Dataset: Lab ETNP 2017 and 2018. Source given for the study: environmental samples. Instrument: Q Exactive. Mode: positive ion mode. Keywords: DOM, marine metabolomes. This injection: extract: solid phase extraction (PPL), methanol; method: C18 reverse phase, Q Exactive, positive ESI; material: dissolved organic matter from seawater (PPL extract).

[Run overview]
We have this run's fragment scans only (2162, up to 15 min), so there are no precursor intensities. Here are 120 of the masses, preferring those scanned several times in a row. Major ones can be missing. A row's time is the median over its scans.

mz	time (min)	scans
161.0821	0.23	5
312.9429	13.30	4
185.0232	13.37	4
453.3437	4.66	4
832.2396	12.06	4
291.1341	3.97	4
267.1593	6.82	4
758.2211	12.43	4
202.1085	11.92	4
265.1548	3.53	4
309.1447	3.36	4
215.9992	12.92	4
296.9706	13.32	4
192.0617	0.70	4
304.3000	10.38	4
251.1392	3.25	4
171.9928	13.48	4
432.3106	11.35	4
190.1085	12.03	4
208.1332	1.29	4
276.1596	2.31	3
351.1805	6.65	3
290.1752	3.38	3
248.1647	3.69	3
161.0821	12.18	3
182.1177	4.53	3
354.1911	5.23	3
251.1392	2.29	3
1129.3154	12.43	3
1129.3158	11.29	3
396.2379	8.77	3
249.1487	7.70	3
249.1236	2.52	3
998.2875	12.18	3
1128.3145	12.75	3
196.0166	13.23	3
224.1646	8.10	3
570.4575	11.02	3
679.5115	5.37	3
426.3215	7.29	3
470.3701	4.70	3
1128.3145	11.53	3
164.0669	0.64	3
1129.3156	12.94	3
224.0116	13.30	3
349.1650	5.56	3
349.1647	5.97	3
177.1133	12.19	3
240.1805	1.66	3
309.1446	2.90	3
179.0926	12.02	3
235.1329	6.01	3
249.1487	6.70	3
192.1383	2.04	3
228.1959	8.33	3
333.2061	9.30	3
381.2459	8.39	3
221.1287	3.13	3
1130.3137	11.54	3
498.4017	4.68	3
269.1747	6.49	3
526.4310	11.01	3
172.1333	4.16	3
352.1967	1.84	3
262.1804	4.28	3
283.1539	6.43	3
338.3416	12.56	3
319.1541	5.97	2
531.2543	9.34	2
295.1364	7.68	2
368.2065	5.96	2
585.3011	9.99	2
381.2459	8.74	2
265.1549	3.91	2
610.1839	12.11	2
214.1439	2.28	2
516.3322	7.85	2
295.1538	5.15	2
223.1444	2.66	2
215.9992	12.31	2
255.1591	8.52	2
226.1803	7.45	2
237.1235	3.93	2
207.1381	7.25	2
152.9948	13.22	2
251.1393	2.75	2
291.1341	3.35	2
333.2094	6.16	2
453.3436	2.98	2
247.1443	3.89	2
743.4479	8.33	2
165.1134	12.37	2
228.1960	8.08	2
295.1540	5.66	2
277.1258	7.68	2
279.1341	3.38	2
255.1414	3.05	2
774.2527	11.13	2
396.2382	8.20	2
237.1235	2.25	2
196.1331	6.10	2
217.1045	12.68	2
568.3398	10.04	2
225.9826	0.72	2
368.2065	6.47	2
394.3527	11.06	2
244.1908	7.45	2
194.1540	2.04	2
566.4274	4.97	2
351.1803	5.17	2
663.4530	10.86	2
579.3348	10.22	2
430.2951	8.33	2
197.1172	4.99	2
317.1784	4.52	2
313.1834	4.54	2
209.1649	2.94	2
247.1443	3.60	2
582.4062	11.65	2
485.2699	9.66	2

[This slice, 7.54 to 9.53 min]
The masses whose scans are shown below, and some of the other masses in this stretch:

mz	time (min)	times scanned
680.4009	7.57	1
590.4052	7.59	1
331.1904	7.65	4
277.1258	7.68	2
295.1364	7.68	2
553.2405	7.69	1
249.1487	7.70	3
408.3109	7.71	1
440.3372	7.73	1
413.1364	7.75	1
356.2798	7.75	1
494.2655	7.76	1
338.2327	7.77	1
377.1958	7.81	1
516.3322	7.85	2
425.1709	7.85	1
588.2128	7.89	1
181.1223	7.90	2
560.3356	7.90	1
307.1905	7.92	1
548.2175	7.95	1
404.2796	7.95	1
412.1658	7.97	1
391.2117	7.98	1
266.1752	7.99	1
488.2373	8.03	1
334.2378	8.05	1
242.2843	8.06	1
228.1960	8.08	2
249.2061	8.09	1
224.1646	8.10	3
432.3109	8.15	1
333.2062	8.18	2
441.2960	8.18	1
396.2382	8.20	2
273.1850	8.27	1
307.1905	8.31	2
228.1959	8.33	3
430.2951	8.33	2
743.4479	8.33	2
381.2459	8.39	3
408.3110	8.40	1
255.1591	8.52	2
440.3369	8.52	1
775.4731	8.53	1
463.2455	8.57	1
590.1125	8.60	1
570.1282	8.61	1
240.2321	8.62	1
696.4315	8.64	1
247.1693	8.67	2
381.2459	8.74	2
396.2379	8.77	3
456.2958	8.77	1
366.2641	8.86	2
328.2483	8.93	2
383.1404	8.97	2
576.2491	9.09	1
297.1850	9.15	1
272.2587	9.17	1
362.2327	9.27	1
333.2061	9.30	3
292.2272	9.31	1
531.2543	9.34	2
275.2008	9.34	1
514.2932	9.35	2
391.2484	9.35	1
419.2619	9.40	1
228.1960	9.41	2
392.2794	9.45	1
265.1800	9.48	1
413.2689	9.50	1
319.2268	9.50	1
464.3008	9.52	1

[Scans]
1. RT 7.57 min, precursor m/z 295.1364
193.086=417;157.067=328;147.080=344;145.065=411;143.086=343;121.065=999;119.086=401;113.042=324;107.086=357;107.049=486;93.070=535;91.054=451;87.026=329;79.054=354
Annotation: Tentative composition C16H23O3S+.
Fragment ions:
- 193.086 C11H13O3+
- 147.080 C10H11O+
- 145.065 C10H9O+
- 143.086 C11H11+
- 121.065 C8H9O+
- 119.086 C9H11+
- 113.042 C6H9S+
- 107.086 C8H11+
- 107.049 C7H7O+
- 93.070 C7H9+
- 91.054 C7H7+
- 87.026 C4H7S+
- 79.054 C6H7+

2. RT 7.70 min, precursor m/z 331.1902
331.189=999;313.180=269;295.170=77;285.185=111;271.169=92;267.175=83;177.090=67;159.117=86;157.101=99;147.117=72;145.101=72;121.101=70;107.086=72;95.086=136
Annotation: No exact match. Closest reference: 3,8,12,16-tetramethyl-7,18-dioxatricyclo[13.3.0.06,8]octadeca-2,11,15-trien-17-one, CC1=CCCC2(C)OC2CCC(C)=CC2OC(=O)C(C)=C2CC1 ([M+H]+ 317.2111), shifted by +13.9793 (+O -H2). That gives C20H26O4 ([M+H]+). The scaffold is a hypothesis.
Fragment ions:
- 331.189 C20H27O4+ precursor
- 313.180 C20H25O3+ loss of H2O
- 295.170 C20H23O2+ loss of 2 H2O
- 285.185 C19H25O2+ loss of CH2O2
- 271.169 C18H23O2+ loss of C2H4O2
- 267.175 C19H23O+ loss of CH2O2 + H2O
- 159.117 C12H15+
- 157.101 C12H13+
- 147.117 C11H15+
- 145.101 C11H13+
- 121.101 C9H13+
- 107.086 C8H11+
- 95.086 C7H11+

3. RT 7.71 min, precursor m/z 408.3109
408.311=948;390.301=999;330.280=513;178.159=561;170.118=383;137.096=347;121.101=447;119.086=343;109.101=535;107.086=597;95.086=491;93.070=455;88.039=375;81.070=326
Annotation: Ion formula C24H42NO4+; adduct and structure open.
Fragment ions:
- 408.311 C24H42NO4+ precursor
- 390.301 C24H40NO3+ loss of H2O
- 330.280 C22H36NO+ loss of C2H6O3
- 178.159 C12H20N+
- 170.118 C9H16NO2+
- 137.096 C9H13O+
- 121.101 C9H13+
- 119.086 C9H11+
- 109.101 C8H13+
- 107.086 C8H11+
- 95.086 C7H11+
- 93.070 C7H9+
- 88.039 C3H6NO2+
- 81.070 C6H9+

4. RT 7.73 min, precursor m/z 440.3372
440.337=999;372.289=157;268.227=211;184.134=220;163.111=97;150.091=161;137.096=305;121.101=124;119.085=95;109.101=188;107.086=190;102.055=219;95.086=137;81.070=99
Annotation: Ion formula C25H46NO5+; adduct and structure open.
Fragment ions:
- 440.337 C25H46NO5+ precursor
- 372.289 C24H38NO2+
- 268.227 C16H30NO2+
- 184.134 C10H18NO2+
- 163.111 C11H15O+
- 150.091 C9H12NO+
- 137.096 C9H13O+
- 121.101 C9H13+
- 119.085 C9H11+
- 109.101 C8H13+
- 107.086 C8H11+
- 102.055 C4H8NO2+
- 95.086 C7H11+
- 81.070 C6H9+

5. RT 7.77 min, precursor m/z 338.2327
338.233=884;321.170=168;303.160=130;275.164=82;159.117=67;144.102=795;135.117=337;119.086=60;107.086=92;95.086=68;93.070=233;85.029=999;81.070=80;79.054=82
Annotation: Level 3: CAR 12:3 | C19H31NO4 | [M+H]+.
Fragment ions:
- 338.233 C19H32NO4+ precursor
- 275.164 C17H23O3+
- 159.117 C12H15+
- 144.102 C7H14NO2+
- 135.117 C10H15+
- 119.086 C9H11+
- 107.086 C8H11+
- 95.086 C7H11+
- 93.070 C7H9+
- 85.029 C4H5O2+
- 81.070 C6H9+
- 79.054 C6H7+

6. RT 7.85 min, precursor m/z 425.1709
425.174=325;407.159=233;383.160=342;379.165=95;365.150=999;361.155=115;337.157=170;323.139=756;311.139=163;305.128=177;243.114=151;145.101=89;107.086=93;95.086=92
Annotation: C23H25N2O6+; most likely C23H24N2O6 as [M+H]+. No structure assigned.
Fragment ions:
- 425.174 C23H25N2O6+ precursor
- 383.160 C21H23N2O5+ loss of C2H2O
- 379.165 C22H23N2O4+ loss of CH2O2
- 365.150 C21H21N2O4+ loss of C2H4O2
- 361.155 C22H21N2O3+ loss of CH2O2 + H2O
- 323.139 C19H19N2O3+
- 311.139 C18H19N2O3+
- 305.128 C19H17N2O2+
- 243.114 C14H15N2O2+
- 145.101 C11H13+
- 107.086 C8H11+
- 95.086 C7H11+

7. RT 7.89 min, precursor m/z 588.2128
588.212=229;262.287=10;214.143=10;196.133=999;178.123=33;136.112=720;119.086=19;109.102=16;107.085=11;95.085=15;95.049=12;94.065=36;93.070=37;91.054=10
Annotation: Precursor ion composition C22H38NO17+; no structure assigned.
Fragment ions:
- 588.212 C22H38NO17+ precursor
- 196.133 C11H18NO2+
- 136.112 C9H14N+

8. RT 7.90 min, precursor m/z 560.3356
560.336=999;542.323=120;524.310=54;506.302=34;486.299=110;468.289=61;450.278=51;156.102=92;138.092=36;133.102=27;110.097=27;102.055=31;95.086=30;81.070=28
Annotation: Ion C28H51NO8P+; neutral C28H50NO8P, RDBE 5; structure open.
Fragment ions:
- 560.336 C28H51NO8P+ precursor
- 542.323 C28H49NO7P+ loss of H2O
- 506.302 C28H45NO5P+ loss of 3 H2O
- 486.299 C25H45NO6P+ loss of C3H6O2
- 468.289 C25H43NO5P+ loss of C3H8O3
- 450.278 C25H41NO4P+
- 156.102 C8H14NO2+
- 138.092 C8H12NO+
- 133.102 C10H13+
- 110.097 C7H12N+
- 102.055 C4H8NO2+
- 95.086 C7H11+
- 81.070 C6H9+

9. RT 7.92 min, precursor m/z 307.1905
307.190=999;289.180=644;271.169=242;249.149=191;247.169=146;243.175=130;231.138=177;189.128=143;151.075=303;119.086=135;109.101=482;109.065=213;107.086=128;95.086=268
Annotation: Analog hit: artemisinin | CC1CCC2C(C)C(=O)OC3OC4(C)CCC1C32OO4 | [M+H-H2O]+ | delta +42.0470 | +C3H6. That gives C18H27O4+. The formula is firmer than the structure.
Fragment ions:
- 307.190 C18H27O4+ precursor
- 289.180 C18H25O3+ loss of H2O
- 271.169 C18H23O2+ loss of 2 H2O
- 249.149 C15H21O3+ loss of C3H6O
- 247.169 C16H23O2+ loss of C2H4O2
- 243.175 C17H23O+ loss of CH2O2 + H2O
- 231.138 C15H19O2+ loss of C3H8O2
- 189.128 C13H17O+
- 151.075 C9H11O2+
- 119.086 C9H11+
- 109.101 C8H13+
- 109.065 C7H9O+
- 107.086 C8H11+
- 95.086 C7H11+

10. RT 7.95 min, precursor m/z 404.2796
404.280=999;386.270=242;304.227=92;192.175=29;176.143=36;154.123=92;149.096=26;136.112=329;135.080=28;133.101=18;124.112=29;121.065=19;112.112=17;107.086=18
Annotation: C24H38NO4+; most likely C24H37NO4 as [M+H]+. No structure assigned.
Fragment ions:
- 404.280 C24H38NO4+ precursor
- 386.270 C24H36NO3+ loss of H2O
- 304.227 C19H30NO2+
- 192.175 C13H22N+
- 176.143 C12H18N+
- 154.123 C9H16NO+
- 149.096 C10H13O+
- 136.112 C9H14N+
- 135.080 C9H11O+
- 133.101 C10H13+
- 124.112 C8H14N+
- 121.065 C8H9O+
- 112.112 C7H14N+
- 107.086 C8H11+

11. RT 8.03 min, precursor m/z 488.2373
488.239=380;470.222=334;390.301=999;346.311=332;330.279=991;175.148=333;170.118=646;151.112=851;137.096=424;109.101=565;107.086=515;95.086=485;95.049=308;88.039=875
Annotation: Low-mass fragments fit 170.118 C9H16NO2+, 151.112 C10H15O+, 137.096 C9H13O+, 109.101 C8H13+, 107.086 C8H11+, 95.086 C7H11+, 95.049 C6H7O+, 88.039 C3H6NO2+. No formula scored well. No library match.

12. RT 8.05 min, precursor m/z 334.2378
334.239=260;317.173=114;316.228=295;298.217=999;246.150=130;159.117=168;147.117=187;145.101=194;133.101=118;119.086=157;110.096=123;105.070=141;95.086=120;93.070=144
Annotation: C20H32NO3+; most likely C20H31NO3 as [M+H]+. No structure assigned.
Fragment ions:
- 334.239 C20H32NO3+ precursor
- 316.228 C20H30NO2+ loss of H2O
- 298.217 C20H28NO+ loss of 2 H2O
- 246.150 C15H20NO2+ loss of C5H12O
- 159.117 C12H15+
- 147.117 C11H15+
- 145.101 C11H13+
- 133.101 C10H13+
- 119.086 C9H11+
- 110.096 C7H12N+
- 105.070 C8H9+
- 95.086 C7H11+
- 93.070 C7H9+

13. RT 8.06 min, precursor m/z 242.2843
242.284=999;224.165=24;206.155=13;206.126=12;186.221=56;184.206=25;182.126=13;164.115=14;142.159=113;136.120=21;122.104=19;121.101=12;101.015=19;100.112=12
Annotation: Ion formula C16H36N+; adduct and structure open. Likely class: Organonitrogen compounds.
Fragment ions:
- 242.284 C16H36N+ precursor
- 186.221 C12H28N+ loss of C4H8
- 184.206 C12H26N+ loss of C4H10
- 142.159 C9H20N+
- 100.112 C6H14N+

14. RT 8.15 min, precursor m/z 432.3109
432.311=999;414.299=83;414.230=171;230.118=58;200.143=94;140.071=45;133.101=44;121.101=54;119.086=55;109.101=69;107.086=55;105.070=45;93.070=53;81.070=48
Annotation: Ion formula C26H42NO4+; adduct and structure open.
Fragment ions:
- 432.311 C26H42NO4+ precursor
- 230.118 C14H16NO2+
- 200.143 C14H18N+
- 140.071 C7H10NO2+
- 133.101 C10H13+
- 121.101 C9H13+
- 119.086 C9H11+
- 109.101 C8H13+
- 107.086 C8H11+
- 105.070 C8H9+
- 93.070 C7H9+
- 81.070 C6H9+

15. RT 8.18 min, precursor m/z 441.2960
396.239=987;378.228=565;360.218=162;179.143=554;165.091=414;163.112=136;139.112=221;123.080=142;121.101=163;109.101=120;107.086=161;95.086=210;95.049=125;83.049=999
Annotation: Losses from the precursor: C2H7N to 396.239. Tentative formulas, best first: C23H41N2O6+ 0.82. If C23H41N2O6+: fragments: 396.239 C21H34NO6+, 378.228 C21H32NO5+, 360.218 C21H30NO4+, 179.143 C12H19O+, 165.091 C10H13O2+, 163.112 C11H15O+, 139.112 C9H15O+, 123.080 C8H11O+, 121.101 C9H13+, 109.101 C8H13+, 107.086 C8H11+, 95.086 C7H11+, 95.049 C6H7O+, 83.049 C5H7O+. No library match.

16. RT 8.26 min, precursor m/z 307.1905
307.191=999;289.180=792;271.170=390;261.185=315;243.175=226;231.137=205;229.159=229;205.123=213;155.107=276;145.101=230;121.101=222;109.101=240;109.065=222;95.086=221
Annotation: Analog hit: Dihydroartemisinin | CC1CCC2C(C)C(O)OC3OC4(C)CCC1C32OO4 | [M+H-2H2O]+ | delta +58.0419 | +C3H6O. Ion formula C18H27O4+. The scaffold is a hypothesis.
Fragment ions:
- 307.191 C18H27O4+ precursor
- 289.180 C18H25O3+ loss of H2O
- 271.170 C18H23O2+ loss of 2 H2O
- 261.185 C17H25O2+ loss of CH2O2
- 243.175 C17H23O+ loss of CH2O2 + H2O
- 231.137 C15H19O2+ loss of C3H8O2
- 229.159 C16H21O+ loss of C2H6O3
- 205.123 C13H17O2+
- 155.107 C9H15O2+
- 145.101 C11H13+
- 121.101 C9H13+
- 109.065 C7H9O+
- 95.086 C7H11+

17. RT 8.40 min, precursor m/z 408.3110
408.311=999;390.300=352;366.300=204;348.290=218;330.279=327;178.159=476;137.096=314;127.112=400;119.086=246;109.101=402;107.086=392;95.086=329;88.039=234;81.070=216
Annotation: Ion formula C24H42NO4+; adduct and structure open.
Fragment ions:
- 408.311 C24H42NO4+ precursor
- 390.300 C24H40NO3+ loss of H2O
- 366.300 C22H40NO3+ loss of C2H2O
- 348.290 C22H38NO2+ loss of C2H4O2
- 330.279 C22H36NO+ loss of C2H6O3
- 178.159 C12H20N+
- 137.096 C9H13O+
- 127.112 C8H15O+
- 119.086 C9H11+
- 109.101 C8H13+
- 107.086 C8H11+
- 95.086 C7H11+
- 88.039 C3H6NO2+
- 81.070 C6H9+

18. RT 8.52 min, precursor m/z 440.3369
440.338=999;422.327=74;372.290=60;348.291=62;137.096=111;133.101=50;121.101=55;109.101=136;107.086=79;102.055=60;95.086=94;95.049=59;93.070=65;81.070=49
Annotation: Ion formula C25H46NO5+; adduct and structure open.
Fragment ions:
- 440.338 C25H46NO5+ precursor
- 422.327 C25H44NO4+ loss of H2O
- 372.290 C24H38NO2+
- 348.291 C22H38NO2+ loss of C3H8O3
- 137.096 C9H13O+
- 133.101 C10H13+
- 121.101 C9H13+
- 109.101 C8H13+
- 107.086 C8H11+
- 102.055 C4H8NO2+
- 95.086 C7H11+
- 95.049 C6H7O+
- 93.070 C7H9+
- 81.070 C6H9+

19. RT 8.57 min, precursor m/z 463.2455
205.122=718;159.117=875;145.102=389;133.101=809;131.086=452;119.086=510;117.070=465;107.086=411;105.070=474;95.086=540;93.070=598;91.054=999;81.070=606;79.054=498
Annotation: Tentative formulas, best first: C22H40O8P+ 0.75; C27H36NaO5+ 0.13. The first would be C22H39O8P as [M+H]+. If C22H40O8P+: assigned ions: 205.122 C13H17O2+, 159.117 C12H15+, 145.102 C11H13+, 133.101 C10H13+, 131.086 C10H11+, 119.086 C9H11+, 117.070 C9H9+, 107.086 C8H11+, 105.070 C8H9+, 95.086 C7H11+, 93.070 C7H9+, 91.054 C7H7+, 81.070 C6H9+, 79.054 C6H7+. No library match.

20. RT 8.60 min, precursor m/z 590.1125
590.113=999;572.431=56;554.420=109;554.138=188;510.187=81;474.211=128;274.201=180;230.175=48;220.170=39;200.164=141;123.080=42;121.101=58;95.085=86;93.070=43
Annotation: Low-mass fragments fit 123.080 C8H11O+, 121.101 C9H13+, 95.085 C7H11+, 93.070 C7H9+. No formula scored well. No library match.

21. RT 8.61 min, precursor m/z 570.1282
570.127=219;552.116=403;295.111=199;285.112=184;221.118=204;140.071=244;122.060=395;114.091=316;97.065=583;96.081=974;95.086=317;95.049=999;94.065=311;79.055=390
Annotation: Tentative formulas, best first: C18H29NNaO18+ 0.73; C24H28NO13S+ 0.14. The first would be C18H29NO18 as [M+Na]+. If C18H29NNaO18+: assigned product ions: 552.116 C18H27NNaO17+, 285.112 C17H17O4+, 221.118 C13H17O3+, 140.071 C7H10NO2+, 122.060 C7H8NO+, 114.091 C6H12NO+, 97.065 C6H9O+, 96.081 C6H10N+, 95.086 C7H11+, 95.049 C6H7O+, 94.065 C6H8N+, 79.055 C6H7+. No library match.

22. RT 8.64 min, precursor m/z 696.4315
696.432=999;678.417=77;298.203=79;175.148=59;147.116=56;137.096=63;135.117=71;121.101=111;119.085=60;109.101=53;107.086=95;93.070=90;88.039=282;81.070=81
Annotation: Tentative composition C37H62NO11+.
Fragment ions:
- 696.432 C37H62NO11+ precursor
- 175.148 C13H19+
- 147.116 C11H15+
- 137.096 C9H13O+
- 135.117 C10H15+
- 121.101 C9H13+
- 119.085 C9H11+
- 109.101 C8H13+
- 107.086 C8H11+
- 93.070 C7H9+
- 88.039 C3H6NO2+
- 81.070 C6H9+

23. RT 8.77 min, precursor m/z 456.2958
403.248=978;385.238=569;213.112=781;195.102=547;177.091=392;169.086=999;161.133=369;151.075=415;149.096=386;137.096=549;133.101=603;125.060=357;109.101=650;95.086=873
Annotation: Ion formula C24H42NO7+; adduct and structure open.
Fragment ions:
- 403.248 C24H35O5+ loss of 2 H2O + NH3
- 385.238 C24H33O4+
- 213.112 C11H17O4+
- 195.102 C11H15O3+
- 177.091 C11H13O2+
- 169.086 C9H13O3+
- 161.133 C12H17+
- 151.075 C9H11O2+
- 149.096 C10H13O+
- 137.096 C9H13O+
- 133.101 C10H13+
- 125.060 C7H9O2+
- 109.101 C8H13+
- 95.086 C7H11+

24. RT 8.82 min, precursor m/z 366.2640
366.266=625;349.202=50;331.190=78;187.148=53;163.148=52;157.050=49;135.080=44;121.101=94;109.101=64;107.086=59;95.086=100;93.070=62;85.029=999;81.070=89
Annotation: Lipid: CAR 14:3 (C21H35NO4, [M+H]+). Double-bond position and branching are not determined.
Fragment ions:
- 366.266 C21H36NO4+ precursor
- 187.148 C14H19+
- 163.148 C12H19+
- 157.050 C7H9O4+
- 135.080 C9H11O+
- 121.101 C9H13+
- 109.101 C8H13+
- 107.086 C8H11+
- 95.086 C7H11+
- 93.070 C7H9+
- 85.029 C4H5O2+
- 81.070 C6H9+

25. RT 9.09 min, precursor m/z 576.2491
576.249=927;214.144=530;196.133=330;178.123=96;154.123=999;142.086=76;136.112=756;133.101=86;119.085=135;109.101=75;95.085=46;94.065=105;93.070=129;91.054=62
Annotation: Tentative formulas, best first: C22H42NO16+ 0.65; C35H34N3O5+ 0.24; C33H39NO6P+ 0.11. The first would be C22H41NO16 as [M+H]+. If C22H42NO16+: fragments: 214.144 C11H20NO3+, 196.133 C11H18NO2+, 178.123 C11H16NO+, 154.123 C9H16NO+, 142.086 C7H12NO2+, 136.112 C9H14N+, 133.101 C10H13+, 119.085 C9H11+, 109.101 C8H13+, 95.085 C7H11+, 94.065 C6H8N+, 93.070 C7H9+, 91.054 C7H7+. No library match.

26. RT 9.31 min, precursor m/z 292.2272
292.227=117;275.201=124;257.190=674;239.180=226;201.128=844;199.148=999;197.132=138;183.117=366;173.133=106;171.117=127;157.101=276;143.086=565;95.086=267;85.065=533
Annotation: C18H30NO2+; most likely C18H26O2 as [M+NH4]+. No structure assigned.
Fragment ions:
- 292.227 C18H30NO2+ precursor
- 275.201 C18H27O2+ loss of NH3
- 257.190 C18H25O+ loss of H2O + NH3
- 239.180 C18H23+ loss of 2 H2O + NH3
- 199.148 C15H19+
- 197.132 C15H17+
- 173.133 C13H17+
- 157.101 C12H13+
- 143.086 C11H11+
- 95.086 C7H11+
- 85.065 C5H9O+

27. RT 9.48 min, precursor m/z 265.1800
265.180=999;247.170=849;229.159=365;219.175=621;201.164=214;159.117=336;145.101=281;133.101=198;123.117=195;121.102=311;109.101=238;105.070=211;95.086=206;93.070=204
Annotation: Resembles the [M+H]+ spectrum of Damsin (C=C1C(=O)OC2C1CCC(C)C1CCC(=O)C12C, m/z 249.1485); the precursor differs by +CH4. Ion C16H25O3+, neutral C16H24O3. Treat the relationship as a lead only.
Fragment ions:
- 265.180 C16H25O3+ precursor
- 247.170 C16H23O2+ loss of H2O
- 229.159 C16H21O+ loss of 2 H2O
- 219.175 C15H23O+ loss of CH2O2
- 201.164 C15H21+ loss of CH2O2 + H2O
- 159.117 C12H15+
- 145.101 C11H13+
- 133.101 C10H13+
- 123.117 C9H15+
- 121.102 C9H13+
- 109.101 C8H13+
- 105.070 C8H9+
- 95.086 C7H11+
- 93.070 C7H9+

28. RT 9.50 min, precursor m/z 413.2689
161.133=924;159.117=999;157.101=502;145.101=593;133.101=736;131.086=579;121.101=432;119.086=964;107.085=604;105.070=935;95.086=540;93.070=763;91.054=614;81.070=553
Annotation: C26H37O4+; most likely C26H36O4 as [M+H]+. No structure assigned.
Fragment ions:
- 161.133 C12H17+
- 159.117 C12H15+
- 157.101 C12H13+
- 145.101 C11H13+
- 133.101 C10H13+
- 131.086 C10H11+
- 121.101 C9H13+
- 119.086 C9H11+
- 107.085 C8H11+
- 105.070 C8H9+
- 95.086 C7H11+
- 93.070 C7H9+
- 91.054 C7H7+
- 81.070 C6H9+

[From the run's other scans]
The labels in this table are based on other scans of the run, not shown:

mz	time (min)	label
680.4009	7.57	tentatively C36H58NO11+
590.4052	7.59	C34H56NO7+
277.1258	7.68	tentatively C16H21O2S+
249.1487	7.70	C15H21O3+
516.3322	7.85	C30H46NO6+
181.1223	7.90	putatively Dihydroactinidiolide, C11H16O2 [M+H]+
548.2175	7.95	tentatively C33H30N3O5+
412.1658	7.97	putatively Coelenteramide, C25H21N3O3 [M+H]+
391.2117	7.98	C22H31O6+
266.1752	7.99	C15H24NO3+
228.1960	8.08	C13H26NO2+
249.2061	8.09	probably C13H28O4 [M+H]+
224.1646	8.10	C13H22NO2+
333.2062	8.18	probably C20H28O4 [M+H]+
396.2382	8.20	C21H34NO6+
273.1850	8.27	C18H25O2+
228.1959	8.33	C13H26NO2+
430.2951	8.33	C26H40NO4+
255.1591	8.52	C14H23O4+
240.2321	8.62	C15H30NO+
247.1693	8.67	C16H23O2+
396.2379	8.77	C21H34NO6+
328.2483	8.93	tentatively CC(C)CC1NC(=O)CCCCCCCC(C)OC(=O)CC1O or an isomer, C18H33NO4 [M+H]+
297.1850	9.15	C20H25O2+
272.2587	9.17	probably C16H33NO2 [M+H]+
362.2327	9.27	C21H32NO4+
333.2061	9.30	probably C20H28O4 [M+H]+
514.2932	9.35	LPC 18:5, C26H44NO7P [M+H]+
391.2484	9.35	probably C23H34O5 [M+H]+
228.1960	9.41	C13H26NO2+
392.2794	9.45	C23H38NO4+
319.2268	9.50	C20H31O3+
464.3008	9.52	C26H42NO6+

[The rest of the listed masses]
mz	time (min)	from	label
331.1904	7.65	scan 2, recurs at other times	probably C20H26O4 [M+H]+ (perhaps background, or a peak's tail)
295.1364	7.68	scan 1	tentatively C16H23O3S+
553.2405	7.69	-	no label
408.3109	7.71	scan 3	C24H42NO4+
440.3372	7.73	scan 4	C25H46NO5+
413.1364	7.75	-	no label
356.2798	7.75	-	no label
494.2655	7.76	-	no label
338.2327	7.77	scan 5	CAR 12:3, C19H31NO4 [M+H]+
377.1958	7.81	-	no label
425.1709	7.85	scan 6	probably C23H24N2O6 [M+H]+
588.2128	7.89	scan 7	C22H38NO17+
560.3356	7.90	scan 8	C28H51NO8P+
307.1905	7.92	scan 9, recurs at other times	C18H27O4+ (perhaps background, or a peak's tail)
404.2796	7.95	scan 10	probably C24H37NO4 [M+H]+
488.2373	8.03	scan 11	no label
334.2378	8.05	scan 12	probably C20H31NO3 [M+H]+
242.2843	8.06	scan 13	C16H36N+
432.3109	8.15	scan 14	C26H42NO4+
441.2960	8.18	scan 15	no label
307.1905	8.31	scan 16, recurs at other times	C18H27O4+ (perhaps background, or a peak's tail)
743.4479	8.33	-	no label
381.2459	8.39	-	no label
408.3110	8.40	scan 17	C24H42NO4+
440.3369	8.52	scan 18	C25H46NO5+
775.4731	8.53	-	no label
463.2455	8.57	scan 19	no label
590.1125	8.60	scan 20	no label
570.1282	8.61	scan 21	no label
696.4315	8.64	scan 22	tentatively C37H62NO11+
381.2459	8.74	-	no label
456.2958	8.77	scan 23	C24H42NO7+
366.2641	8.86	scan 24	CAR 14:3, C21H35NO4 [M+H]+
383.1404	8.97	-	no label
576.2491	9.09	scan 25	no label
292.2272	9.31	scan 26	probably C18H26O2 [M+NH4]+
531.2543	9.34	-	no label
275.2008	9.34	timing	probably [M+H]+ of the molecule that gives 292.2272 (C18H26O2)
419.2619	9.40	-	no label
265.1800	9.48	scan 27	probably C16H24O3 [M+H]+
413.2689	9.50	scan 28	probably C26H36O4 [M+H]+

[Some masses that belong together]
- At 9.31 min, 2 masses probably come from one molecule, C18H26O2: 292.2272 [M+NH4]+ and 275.2008 [M+H]+.